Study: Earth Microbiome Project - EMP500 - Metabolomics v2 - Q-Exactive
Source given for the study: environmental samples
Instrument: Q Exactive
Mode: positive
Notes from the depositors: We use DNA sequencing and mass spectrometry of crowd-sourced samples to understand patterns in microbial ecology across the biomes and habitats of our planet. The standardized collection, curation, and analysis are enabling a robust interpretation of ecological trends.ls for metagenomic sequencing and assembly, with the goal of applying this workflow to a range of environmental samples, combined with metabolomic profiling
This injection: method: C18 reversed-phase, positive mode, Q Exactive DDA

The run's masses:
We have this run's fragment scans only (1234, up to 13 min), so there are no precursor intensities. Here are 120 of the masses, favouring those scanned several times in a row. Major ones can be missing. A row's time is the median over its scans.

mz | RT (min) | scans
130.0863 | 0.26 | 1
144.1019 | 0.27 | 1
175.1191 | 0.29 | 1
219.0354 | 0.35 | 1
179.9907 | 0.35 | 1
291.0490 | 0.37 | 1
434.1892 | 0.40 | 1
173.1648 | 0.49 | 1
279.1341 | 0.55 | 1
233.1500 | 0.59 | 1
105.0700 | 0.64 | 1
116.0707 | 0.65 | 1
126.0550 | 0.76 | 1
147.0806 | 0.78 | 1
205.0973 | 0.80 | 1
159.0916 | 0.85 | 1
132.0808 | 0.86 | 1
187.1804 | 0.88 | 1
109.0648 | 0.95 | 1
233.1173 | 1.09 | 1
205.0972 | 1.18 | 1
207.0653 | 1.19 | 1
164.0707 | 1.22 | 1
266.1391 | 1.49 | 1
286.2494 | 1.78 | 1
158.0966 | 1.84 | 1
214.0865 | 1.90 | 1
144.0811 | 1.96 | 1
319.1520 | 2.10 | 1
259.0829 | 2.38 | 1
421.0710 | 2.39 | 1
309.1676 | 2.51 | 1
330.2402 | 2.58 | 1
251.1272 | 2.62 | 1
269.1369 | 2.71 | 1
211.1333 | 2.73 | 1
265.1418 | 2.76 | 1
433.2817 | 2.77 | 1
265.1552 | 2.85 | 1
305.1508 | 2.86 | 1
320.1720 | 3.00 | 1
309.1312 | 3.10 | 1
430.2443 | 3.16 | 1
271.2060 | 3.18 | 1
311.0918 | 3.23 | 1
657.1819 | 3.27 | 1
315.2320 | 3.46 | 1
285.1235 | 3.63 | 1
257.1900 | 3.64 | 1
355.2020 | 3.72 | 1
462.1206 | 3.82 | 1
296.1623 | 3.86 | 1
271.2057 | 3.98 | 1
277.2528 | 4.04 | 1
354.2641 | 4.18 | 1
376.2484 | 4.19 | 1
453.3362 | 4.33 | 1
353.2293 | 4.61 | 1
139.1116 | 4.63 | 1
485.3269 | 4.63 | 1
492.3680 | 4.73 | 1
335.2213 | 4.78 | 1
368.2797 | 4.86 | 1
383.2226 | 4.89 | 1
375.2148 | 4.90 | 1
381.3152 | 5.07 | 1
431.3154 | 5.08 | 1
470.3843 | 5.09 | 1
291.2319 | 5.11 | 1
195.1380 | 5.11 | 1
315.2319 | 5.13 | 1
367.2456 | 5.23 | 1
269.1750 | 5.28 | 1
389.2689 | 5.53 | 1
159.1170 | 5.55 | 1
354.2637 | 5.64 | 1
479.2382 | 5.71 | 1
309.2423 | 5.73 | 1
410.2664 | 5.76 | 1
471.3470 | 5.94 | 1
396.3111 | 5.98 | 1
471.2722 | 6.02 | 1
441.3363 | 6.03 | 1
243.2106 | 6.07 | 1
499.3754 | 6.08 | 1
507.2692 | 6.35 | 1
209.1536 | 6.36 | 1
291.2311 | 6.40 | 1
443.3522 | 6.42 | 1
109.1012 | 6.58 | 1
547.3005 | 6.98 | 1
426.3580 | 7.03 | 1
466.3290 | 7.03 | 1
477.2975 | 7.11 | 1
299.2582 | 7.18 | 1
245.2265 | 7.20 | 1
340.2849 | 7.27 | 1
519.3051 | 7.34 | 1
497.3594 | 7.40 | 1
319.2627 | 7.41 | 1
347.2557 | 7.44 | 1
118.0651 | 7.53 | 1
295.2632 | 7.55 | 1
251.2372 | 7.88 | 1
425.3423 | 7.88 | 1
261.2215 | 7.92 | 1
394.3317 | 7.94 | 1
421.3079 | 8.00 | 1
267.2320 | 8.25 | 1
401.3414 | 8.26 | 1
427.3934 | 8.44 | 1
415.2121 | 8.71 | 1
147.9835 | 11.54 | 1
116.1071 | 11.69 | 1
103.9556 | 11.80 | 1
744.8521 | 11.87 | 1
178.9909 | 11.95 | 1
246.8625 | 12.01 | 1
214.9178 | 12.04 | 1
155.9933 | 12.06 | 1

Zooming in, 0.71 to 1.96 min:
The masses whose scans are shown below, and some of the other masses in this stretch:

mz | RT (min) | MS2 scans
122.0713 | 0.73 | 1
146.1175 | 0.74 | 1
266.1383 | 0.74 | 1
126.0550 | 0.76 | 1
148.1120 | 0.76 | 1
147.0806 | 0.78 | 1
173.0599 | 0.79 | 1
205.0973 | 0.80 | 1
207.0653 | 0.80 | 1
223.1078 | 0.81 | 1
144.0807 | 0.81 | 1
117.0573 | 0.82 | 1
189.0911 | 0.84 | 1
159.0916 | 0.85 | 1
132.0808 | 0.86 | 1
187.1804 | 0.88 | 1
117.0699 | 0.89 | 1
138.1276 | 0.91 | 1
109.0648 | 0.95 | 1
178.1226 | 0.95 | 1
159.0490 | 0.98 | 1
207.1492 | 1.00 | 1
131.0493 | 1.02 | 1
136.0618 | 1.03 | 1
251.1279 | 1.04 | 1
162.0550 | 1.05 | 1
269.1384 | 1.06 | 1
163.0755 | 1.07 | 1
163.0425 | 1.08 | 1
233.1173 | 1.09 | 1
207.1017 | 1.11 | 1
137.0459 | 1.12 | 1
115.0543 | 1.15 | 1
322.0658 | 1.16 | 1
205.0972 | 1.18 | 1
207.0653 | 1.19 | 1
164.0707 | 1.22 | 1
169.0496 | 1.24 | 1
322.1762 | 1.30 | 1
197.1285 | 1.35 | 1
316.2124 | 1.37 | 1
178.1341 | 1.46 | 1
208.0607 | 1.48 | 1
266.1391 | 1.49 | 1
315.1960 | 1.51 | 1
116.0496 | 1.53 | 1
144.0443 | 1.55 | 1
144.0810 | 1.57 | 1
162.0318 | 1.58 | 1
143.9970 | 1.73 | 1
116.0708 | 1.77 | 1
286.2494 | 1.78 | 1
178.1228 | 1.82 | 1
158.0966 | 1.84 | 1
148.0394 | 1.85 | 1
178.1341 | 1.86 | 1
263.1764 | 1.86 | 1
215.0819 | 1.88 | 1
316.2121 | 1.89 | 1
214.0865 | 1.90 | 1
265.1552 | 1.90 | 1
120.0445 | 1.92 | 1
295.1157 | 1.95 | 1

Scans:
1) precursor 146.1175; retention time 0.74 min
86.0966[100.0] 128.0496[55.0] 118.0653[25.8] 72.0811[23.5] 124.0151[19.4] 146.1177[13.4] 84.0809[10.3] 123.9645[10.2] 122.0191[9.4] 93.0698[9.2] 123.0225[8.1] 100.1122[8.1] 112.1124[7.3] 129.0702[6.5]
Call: The ion is C7H16NO2+.
Peaks:
  146.1177: C7H16NO2+ precursor
  100.1122: C6H14N+ (loss of CH2O2)
  93.0698: C7H9+ (loss of 2 H2O + NH3)
  86.0966: C5H12N+ (loss of C2H4O2)
  84.0809: C5H10N+ (loss of C2H6O2)
  72.0811: C4H10N+ (loss of C3H6O2)

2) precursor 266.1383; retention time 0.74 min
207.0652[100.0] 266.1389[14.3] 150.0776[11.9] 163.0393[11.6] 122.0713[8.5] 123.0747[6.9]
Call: Ion formula probably C14H20NO4+. This scan alone may not settle the call.
Peaks:
  266.1389: C14H20NO4+ precursor
  207.0652: C11H11O4+ (loss of C3H9N)
  163.0393: C9H7O3+ (loss of C5H13NO)

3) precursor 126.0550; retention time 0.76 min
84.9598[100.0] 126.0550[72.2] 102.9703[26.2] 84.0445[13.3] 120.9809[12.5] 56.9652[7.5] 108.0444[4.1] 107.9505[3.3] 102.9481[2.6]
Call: The ion is C6H8NO2+. Some main peaks are unassigned, so the spectrum may be mixed.

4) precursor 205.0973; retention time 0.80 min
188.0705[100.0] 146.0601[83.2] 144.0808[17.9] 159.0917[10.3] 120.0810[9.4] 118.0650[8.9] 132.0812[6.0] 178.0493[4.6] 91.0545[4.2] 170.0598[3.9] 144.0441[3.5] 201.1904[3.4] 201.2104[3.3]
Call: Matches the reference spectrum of Tryptophan. Formula C11H12N2O2, ion [M+H]+, structure NC(Cc1c[nH]c2ccccc12)C(=O)O. Ambiguous: O=C(O)CNCc1c[nH]c2ccccc12 fits too. Class: Organoheterocyclic compounds > Indoles and derivatives.
Peaks:
  188.0705: C11H10NO2+ (loss of NH3)
  170.0598: C11H8NO+ (loss of H2O + NH3)
  159.0917: C10H11N2+ (loss of CH2O2)
  146.0601: C9H8NO+ (loss of C2H5NO)
  144.0808: C10H10N+ (loss of CH3NO2)
  132.0812: C9H10N+ (loss of C2H3NO2)
  118.0650: C8H8N+ (loss of C3H5NO2)

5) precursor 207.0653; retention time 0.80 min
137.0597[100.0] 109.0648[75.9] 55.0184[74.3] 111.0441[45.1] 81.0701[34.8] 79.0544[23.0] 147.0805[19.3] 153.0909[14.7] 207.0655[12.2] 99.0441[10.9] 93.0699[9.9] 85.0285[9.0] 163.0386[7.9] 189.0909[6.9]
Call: The ion is C11H11O4+.
Peaks:
  207.0655: C11H11O4+ precursor
  163.0386: C9H7O3+ (loss of C2H4O)
  137.0597: C8H9O2+ (loss of C3H2O2)
  111.0441: C6H7O2+ (loss of C5H4O2)
  109.0648: C7H9O+ (loss of C4H2O3)
  99.0441: C5H7O2+ (loss of C6H4O2)
  93.0699: C7H9+ (loss of C4H2O4)
  85.0285: C4H5O2+ (loss of C7H6O2)
  79.0544: C6H7+ (loss of C5H4O4)
  55.0184: C3H3O+ (loss of C8H8O3)

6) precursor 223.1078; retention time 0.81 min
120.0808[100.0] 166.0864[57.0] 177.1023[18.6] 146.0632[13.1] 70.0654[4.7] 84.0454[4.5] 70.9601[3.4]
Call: [M+H]+ of C11H14N2O3: Glycyl-phenylalanine, NCC(=O)NC(Cc1ccccc1)C(=O)O, or an isomer much like it. Likely class: Carboxylic acids and derivatives.
Peaks:
  177.1023: C10H13N2O+ (loss of CH2O2)
  166.0864: C9H12NO2+ (loss of C2H3NO)
  120.0808: C8H10N+ (loss of C3H5NO3)
  84.0454: C4H6NO+ (loss of C7H9NO2)
  70.0654: C4H8N+ (loss of C7H7NO3)

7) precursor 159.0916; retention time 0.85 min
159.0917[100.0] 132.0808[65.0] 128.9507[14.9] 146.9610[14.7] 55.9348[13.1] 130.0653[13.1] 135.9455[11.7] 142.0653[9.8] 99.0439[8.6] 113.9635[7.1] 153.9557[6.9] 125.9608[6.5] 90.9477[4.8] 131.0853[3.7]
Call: The ion is C10H11N2+.
Peaks:
  159.0917: C10H11N2+ precursor
  142.0653: C10H8N+ (loss of NH3)
  132.0808: C9H10N+ (loss of HCN)
  130.0653: C9H8N+ (loss of CH3N)

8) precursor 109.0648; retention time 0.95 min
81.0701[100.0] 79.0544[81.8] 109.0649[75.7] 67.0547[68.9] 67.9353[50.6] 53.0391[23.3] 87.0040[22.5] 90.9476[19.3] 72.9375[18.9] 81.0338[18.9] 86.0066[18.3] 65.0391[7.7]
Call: The ion is C7H9O+. May be an in-source fragment.
Peaks:
  109.0649: C7H9O+ precursor
  81.0701: C6H9+ (loss of CO)
  81.0338: C5H5O+ (loss of C2H4)
  79.0544: C6H7+ (loss of CH2O)
  67.0547: C5H7+ (loss of C2H2O)
  65.0391: C5H5+ (loss of C2H4O)
  53.0391: C4H5+ (loss of C3H4O)

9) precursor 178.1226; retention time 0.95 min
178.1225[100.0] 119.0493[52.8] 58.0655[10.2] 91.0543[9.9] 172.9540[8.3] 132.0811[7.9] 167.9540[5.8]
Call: The ion is C11H16NO+.
Peaks:
  178.1225: C11H16NO+ precursor
  132.0811: C9H10N+ (loss of C2H6O)
  119.0493: C8H7O+ (loss of C3H9N)
  91.0543: C7H7+ (loss of C4H9NO)
  58.0655: C3H8N+ (loss of C8H8O)
Ranked candidates for C11H16NO [M]+:
  34% (3-formylphenyl)methyl-trimethylazanium, C[N+](C)(C)Cc1cccc(C=O)c1
  27% (2-formylphenyl)methyl-trimethylazanium, C[N+](C)(C)Cc1ccccc1C=O
  16% trimethyl(phenacyl)azanium, C[N+](C)(C)CC(=O)c1ccccc1
  4% (4-formylphenyl)methyl-trimethylazanium, C[N+](C)(C)Cc1ccc(C=O)cc1
  19% something else

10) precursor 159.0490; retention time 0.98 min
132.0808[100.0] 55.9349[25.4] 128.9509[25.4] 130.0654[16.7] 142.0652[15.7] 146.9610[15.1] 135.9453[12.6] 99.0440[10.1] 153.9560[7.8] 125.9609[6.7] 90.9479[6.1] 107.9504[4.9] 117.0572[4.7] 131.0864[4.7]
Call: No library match. Formula: undetermined. Low-mass fragments fit 99.0440 C5H7O2+.

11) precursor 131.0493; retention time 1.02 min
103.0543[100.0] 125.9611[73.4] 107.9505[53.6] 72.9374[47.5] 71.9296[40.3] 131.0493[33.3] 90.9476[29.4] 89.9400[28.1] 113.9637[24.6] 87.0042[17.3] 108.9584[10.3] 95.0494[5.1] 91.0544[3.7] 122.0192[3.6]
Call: Tentatively Cinnamic acid, O=C(O)C=Cc1ccccc1 (C9H8O2, [M+H-H2O]+). Some main peaks are unassigned, so the spectrum may be mixed.

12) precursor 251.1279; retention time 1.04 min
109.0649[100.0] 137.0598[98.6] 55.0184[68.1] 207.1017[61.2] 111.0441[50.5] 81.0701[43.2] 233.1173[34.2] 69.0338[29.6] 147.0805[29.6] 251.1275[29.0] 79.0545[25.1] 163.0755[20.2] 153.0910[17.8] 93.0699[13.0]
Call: The ion is C14H19O4+.
Peaks:
  251.1275: C14H19O4+ precursor
  233.1173: C14H17O3+ (loss of H2O)
  207.1017: C12H15O3+ (loss of C2H4O)
  163.0755: C10H11O2+ (loss of C4H8O2)
  153.0910: C9H13O2+ (loss of C5H6O2)
  147.0805: C10H11O+ (loss of C4H8O3)
  137.0598: C8H9O2+ (loss of C6H10O2)
  111.0441: C6H7O2+ (loss of C8H12O2)
  109.0649: C7H9O+ (loss of C7H10O3)
  93.0699: C7H9+ (loss of C7H10O4)
  81.0701: C6H9+ (loss of C8H10O4)
  79.0545: C6H7+ (loss of C8H12O4)
  69.0338: C4H5O+ (loss of C10H14O3)
  55.0184: C3H3O+ (loss of C11H16O3)

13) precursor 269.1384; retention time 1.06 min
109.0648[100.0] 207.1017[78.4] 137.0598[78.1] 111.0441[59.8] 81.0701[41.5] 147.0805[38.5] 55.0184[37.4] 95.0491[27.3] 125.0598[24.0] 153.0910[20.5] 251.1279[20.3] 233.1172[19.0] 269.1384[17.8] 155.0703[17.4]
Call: The ion is C14H21O5+.
Peaks:
  269.1384: C14H21O5+ precursor
  251.1279: C14H19O4+ (loss of H2O)
  233.1172: C14H17O3+ (loss of 2 H2O)
  207.1017: C12H15O3+ (loss of C2H6O2)
  155.0703: C8H11O3+ (loss of C6H10O2)
  153.0910: C9H13O2+ (loss of C5H8O3)
  147.0805: C10H11O+ (loss of C4H10O4)
  137.0598: C8H9O2+ (loss of C6H12O3)
  125.0598: C7H9O2+ (loss of C7H12O3)
  111.0441: C6H7O2+ (loss of C8H14O3)
  109.0648: C7H9O+ (loss of C7H12O4)
  95.0491: C6H7O+ (loss of C8H14O4)
  81.0701: C6H9+ (loss of C8H12O5)
  55.0184: C3H3O+

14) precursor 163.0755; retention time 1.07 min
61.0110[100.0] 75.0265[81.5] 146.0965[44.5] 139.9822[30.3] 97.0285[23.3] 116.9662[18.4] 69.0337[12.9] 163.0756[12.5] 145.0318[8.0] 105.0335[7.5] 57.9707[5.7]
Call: Ion formula probably C10H11O2+. Some main peaks are unassigned, so the spectrum may be mixed.

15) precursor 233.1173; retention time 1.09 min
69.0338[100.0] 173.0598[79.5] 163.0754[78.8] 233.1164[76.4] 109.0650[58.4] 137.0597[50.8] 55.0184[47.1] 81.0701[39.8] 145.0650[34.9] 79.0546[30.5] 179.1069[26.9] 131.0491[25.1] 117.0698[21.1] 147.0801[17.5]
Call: The ion is C14H17O3+.
Peaks:
  233.1164: C14H17O3+ precursor
  179.1069: C11H15O2+ (loss of C3H2O)
  173.0598: C11H9O2+ (loss of C3H8O)
  163.0754: C10H11O2+ (loss of C4H6O)
  147.0801: C10H11O+ (loss of C4H6O2)
  145.0650: C10H9O+ (loss of C4H8O2)
  137.0597: C8H9O2+ (loss of C6H8O)
  131.0491: C9H7O+ (loss of C5H10O2)
  117.0698: C9H9+ (loss of C5H8O3)
  109.0650: C7H9O+ (loss of C7H8O2)
  81.0701: C6H9+ (loss of C8H8O3)
  79.0546: C6H7+ (loss of C8H10O3)
  69.0338: C4H5O+ (loss of C10H12O2)
  55.0184: C3H3O+ (loss of C11H14O2)

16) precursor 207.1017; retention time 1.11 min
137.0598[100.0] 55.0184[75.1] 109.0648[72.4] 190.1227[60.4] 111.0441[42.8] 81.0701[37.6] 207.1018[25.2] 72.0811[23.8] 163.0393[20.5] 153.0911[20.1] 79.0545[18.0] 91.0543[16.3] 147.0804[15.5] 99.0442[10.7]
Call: The ion is C12H15O3+.
Peaks:
  207.1018: C12H15O3+ precursor
  163.0393: C9H7O3+ (loss of C3H8)
  153.0911: C9H13O2+ (loss of C3H2O)
  147.0804: C10H11O+ (loss of C2H4O2)
  137.0598: C8H9O2+ (loss of C4H6O)
  111.0441: C6H7O2+ (loss of C6H8O)
  109.0648: C7H9O+ (loss of C5H6O2)
  99.0442: C5H7O2+ (loss of C7H8O)
  91.0543: C7H7+ (loss of C5H8O3)
  81.0701: C6H9+ (loss of C6H6O3)
  79.0545: C6H7+ (loss of C6H8O3)
  55.0184: C3H3O+ (loss of C9H12O2)

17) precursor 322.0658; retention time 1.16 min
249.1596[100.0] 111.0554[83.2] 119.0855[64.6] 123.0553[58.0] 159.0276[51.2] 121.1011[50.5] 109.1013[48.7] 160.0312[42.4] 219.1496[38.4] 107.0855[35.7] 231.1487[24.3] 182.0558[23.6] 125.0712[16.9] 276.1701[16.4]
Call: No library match. Formula: undetermined. Low-mass fragments fit 125.0712 C6H9N2O+, 123.0553 C6H7N2O+, 119.0855 C9H11+, 111.0554 C5H7N2O+, 109.1013 C8H13+, 107.0855 C8H11+.

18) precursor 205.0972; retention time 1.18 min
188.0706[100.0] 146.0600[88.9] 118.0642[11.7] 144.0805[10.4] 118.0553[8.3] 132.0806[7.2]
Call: [M+H]+ of Tryptophan (C11H12N2O2); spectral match. NC(Cc1c[nH]c2ccccc12)C(=O)O The isomer O=C(O)CNCc1c[nH]c2ccccc12 fits about as well. (Organoheterocyclic compounds / Indoles and derivatives).
Peaks:
  188.0706: C11H10NO2+ (loss of NH3)
  146.0600: C9H8NO+ (loss of C2H5NO)
  144.0805: C10H10N+ (loss of CH3NO2)
  132.0806: C9H10N+ (loss of C2H3NO2)

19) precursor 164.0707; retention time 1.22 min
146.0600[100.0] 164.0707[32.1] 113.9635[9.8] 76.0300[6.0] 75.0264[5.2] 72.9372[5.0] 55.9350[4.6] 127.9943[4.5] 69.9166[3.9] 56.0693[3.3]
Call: Ion formula probably C9H10NO2+.
Peaks:
  164.0707: C9H10NO2+ precursor
  146.0600: C9H8NO+ (loss of H2O)

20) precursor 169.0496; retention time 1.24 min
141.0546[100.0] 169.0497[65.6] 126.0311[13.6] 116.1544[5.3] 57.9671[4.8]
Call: C8H9O4+; most likely C8H8O4 as [M+H]+. No structure assigned.
Peaks:
  169.0497: C8H9O4+ precursor
  141.0546: C7H9O3+ (loss of CO)
  126.0311: C6H6O3+•
Ranked candidates for C8H8O4 [M+H]+:
  33% 3-methoxy-6-methylcyclohex-5-ene-1,2,4-trione, COC1C(=O)C=C(C)C(=O)C1=O
  10% 3-hydroxy-4-methoxy-6-oxocyclohexa-2,4-diene-1-carbaldehyde, COC1=CC(=O)C(C=O)C=C1O
  3% (3-hydroxy-4-methoxyphenyl) formate, COc1ccc(OC=O)cc1O
  54% something else

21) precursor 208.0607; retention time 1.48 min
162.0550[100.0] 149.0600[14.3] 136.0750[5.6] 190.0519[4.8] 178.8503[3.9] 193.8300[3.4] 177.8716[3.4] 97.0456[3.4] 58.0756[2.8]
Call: C10H10NO4+; most likely C10H9NO4 as [M+H]+. No structure assigned.
Peaks:
  162.0550: C9H8NO2+ (loss of CH2O2)
  149.0600: C9H9O2+ (loss of CHNO2)
  136.0750: C8H10NO+ (loss of C2O3)

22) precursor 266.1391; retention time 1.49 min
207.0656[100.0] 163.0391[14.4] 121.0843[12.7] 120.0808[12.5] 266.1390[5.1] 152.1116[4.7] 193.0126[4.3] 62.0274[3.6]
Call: C14H20NO4+; most likely C14H20NO4 as [M]+. No structure assigned.
Peaks:
  266.1390: C14H20NO4+ precursor
  207.0656: C11H11O4+ (loss of C3H9N)
  163.0391: C9H7O3+ (loss of C5H13NO)
  120.0808: C8H10N+ (loss of C6H10O4)
Ranked candidates for C14H20NO4 [M]+:
  16% Caffeoylcholine, C[N+](C)(C)CCOC(=O)C=Cc1ccc(O)c(O)c1
  84% something else

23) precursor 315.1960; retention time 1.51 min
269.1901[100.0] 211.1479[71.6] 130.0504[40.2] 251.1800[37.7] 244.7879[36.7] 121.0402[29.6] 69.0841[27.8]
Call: Ion formula probably C20H27O3+.
Peaks:
  269.1901: C19H25O+ (loss of CH2O2)
  251.1800: C19H23+ (loss of CH2O2 + H2O)
  211.1479: C16H19+ (loss of C4H8O3)
Ranked candidates for C20H28O4 [M+H-H2O]+:
  22% CC(C)(O)c1ccc2c(c1)C(O)CC1C(C)(C(=O)O)CCCC21C
  78% something else

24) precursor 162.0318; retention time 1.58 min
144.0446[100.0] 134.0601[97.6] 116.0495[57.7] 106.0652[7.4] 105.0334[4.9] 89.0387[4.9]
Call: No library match. Formula: undetermined.

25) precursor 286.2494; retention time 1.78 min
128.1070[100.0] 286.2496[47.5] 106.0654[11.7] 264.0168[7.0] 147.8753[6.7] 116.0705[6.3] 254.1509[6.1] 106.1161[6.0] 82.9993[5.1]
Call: C15H32N3O2+; most likely C15H31N3O2 as [M+H]+. No structure assigned. This scan alone may not settle the call.
Peaks:
  286.2496: C15H32N3O2+ precursor
  128.1070: C7H14NO+ (loss of C8H18N2O)
  116.0705: C5H10NO2+ (loss of C10H22N2)
  106.0654: C7H8N+

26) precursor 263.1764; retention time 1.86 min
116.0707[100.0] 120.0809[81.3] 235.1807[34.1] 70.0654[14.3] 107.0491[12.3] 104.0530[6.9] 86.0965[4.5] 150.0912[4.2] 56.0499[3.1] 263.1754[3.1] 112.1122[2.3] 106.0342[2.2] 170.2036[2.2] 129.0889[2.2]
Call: Ion formula probably C15H23N2O2+.
Peaks:
  263.1754: C15H23N2O2+ precursor
  235.1807: C14H23N2O+ (loss of CO)
  150.0912: C9H12NO+ (loss of C6H11NO)
  120.0809: C8H10N+ (loss of C7H13NO2)
  116.0707: C5H10NO2+ (loss of C10H13N)
  107.0491: C7H7O+ (loss of C8H16N2O)
  86.0965: C5H12N+ (loss of C10H11NO2)
  70.0654: C4H8N+ (loss of C11H15NO2)

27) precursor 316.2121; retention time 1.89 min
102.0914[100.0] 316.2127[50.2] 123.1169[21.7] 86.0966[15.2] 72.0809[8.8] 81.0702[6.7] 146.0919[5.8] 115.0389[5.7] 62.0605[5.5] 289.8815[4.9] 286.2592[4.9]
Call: C16H30NO5+; most likely C16H29NO5 as [M+H]+. No structure assigned. Likely class: Fatty Acyls.
Peaks:
  316.2127: C16H30NO5+ precursor
  123.1169: C9H15+ (loss of C7H15NO5)
  115.0389: C5H7O3+
  102.0914: C5H12NO+
  86.0966: C5H12N+
  81.0702: C6H9+
  72.0809: C4H10N+
  62.0605: C2H8NO+
Ranked candidates for C16H29NO5 [M+H]+:
  10% COC(=O)CCC(=O)OCCN1C(C)(C)CC(O)CC1(C)C
  4% CC1(C)CC(OC(=O)CCCC(=O)O)CC(C)(C)N1CCO (in silico)
  4% COC(=O)CCC(=O)OC1CC(C)(C)N(CCO)C(C)(C)C1 (in silico)
  82% something else

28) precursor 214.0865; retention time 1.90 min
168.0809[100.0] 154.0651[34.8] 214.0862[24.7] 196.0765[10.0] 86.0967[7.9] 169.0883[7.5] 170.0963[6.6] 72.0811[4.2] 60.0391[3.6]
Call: C13H12NO2+; most likely C13H11NO2 as [M+H]+. No structure assigned.
Peaks:
  214.0862: C13H12NO2+ precursor
  196.0765: C13H10NO+ (loss of H2O)
  170.0963: C12H12N+ (loss of CO2)
  168.0809: C12H10N+ (loss of CH2O2)
  154.0651: C11H8N+ (loss of C2H4O2)

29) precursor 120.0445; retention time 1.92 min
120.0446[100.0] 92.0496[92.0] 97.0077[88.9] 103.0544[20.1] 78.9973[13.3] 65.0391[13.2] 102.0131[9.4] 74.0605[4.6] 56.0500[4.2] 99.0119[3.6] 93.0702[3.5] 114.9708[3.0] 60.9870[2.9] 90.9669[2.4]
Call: [M+H-H2O]+ of C7H7NO2; a weak lead is 2-Aminobenzoic acid, Nc1ccccc1C(=O)O or something close to it.

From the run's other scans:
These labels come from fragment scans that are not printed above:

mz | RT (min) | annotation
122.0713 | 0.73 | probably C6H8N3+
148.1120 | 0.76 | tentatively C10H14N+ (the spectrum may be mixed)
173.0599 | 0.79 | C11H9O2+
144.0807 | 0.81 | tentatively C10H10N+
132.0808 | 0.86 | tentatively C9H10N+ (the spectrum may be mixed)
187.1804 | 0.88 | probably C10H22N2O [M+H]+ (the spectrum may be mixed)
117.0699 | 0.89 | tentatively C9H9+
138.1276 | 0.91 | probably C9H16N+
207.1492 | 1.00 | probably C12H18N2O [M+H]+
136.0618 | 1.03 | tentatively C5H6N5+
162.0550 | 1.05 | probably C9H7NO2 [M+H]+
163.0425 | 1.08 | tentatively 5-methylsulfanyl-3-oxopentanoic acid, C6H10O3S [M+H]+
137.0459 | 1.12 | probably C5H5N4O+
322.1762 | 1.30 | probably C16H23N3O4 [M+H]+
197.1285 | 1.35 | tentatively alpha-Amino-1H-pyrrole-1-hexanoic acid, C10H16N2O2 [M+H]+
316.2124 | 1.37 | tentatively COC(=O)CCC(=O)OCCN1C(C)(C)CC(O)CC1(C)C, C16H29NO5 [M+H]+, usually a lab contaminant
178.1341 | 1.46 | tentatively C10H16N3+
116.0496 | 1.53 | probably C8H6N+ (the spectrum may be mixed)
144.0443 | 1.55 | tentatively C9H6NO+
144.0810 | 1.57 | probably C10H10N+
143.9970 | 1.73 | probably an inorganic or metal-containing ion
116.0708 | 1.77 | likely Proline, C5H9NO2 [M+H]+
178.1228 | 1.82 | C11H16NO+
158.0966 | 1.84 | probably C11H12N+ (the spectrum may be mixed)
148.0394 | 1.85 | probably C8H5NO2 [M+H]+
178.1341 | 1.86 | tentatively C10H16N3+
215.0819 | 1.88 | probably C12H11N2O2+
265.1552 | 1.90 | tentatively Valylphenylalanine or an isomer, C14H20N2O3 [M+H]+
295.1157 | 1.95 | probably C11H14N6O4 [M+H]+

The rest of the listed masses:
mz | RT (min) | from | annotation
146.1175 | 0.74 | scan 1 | C7H16NO2+
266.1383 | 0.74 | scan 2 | tentatively C14H20NO4+
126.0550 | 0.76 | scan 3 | probably C6H8NO2+ (the spectrum may be mixed)
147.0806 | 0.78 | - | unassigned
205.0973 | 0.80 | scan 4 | putatively Tryptophan or an isomer, C11H12N2O2 [M+H]+
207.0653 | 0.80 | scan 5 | C11H11O4+
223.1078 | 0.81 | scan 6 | Glycyl-phenylalanine or an isomer, C11H14N2O3 [M+H]+
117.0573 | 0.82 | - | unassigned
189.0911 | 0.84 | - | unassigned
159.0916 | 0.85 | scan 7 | C10H11N2+
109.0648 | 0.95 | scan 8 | C7H9O+
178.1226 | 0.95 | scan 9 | C11H16NO+
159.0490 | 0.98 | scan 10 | unassigned
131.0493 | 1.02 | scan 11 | tentatively Cinnamic acid, C9H8O2 [M+H-H2O]+ (the spectrum may be mixed)
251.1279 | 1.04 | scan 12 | C14H19O4+
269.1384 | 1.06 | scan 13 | C14H21O5+
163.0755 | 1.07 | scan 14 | tentatively C10H11O2+ (the spectrum may be mixed)
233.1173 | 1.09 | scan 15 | C14H17O3+
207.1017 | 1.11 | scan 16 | C12H15O3+
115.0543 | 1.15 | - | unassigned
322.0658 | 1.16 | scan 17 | unassigned
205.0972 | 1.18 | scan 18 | putatively Tryptophan or an isomer, C11H12N2O2 [M+H]+
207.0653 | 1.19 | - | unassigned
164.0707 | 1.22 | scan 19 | tentatively C9H10NO2+
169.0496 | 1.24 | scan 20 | probably C8H8O4 [M+H]+
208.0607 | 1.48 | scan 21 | probably C10H9NO4 [M+H]+
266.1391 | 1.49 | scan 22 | probably C14H20NO4 [M]+
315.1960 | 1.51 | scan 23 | tentatively C20H27O3+
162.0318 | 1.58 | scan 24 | unassigned
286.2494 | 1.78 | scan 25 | probably C15H31N3O2 [M+H]+
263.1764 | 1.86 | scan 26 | tentatively C15H23N2O2+
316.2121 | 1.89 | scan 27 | probably C16H29NO5 [M+H]+
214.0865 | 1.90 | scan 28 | probably C13H11NO2 [M+H]+
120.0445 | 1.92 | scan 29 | tentatively 2-Aminobenzoic acid or an isomer, C7H7NO2 [M+H-H2O]+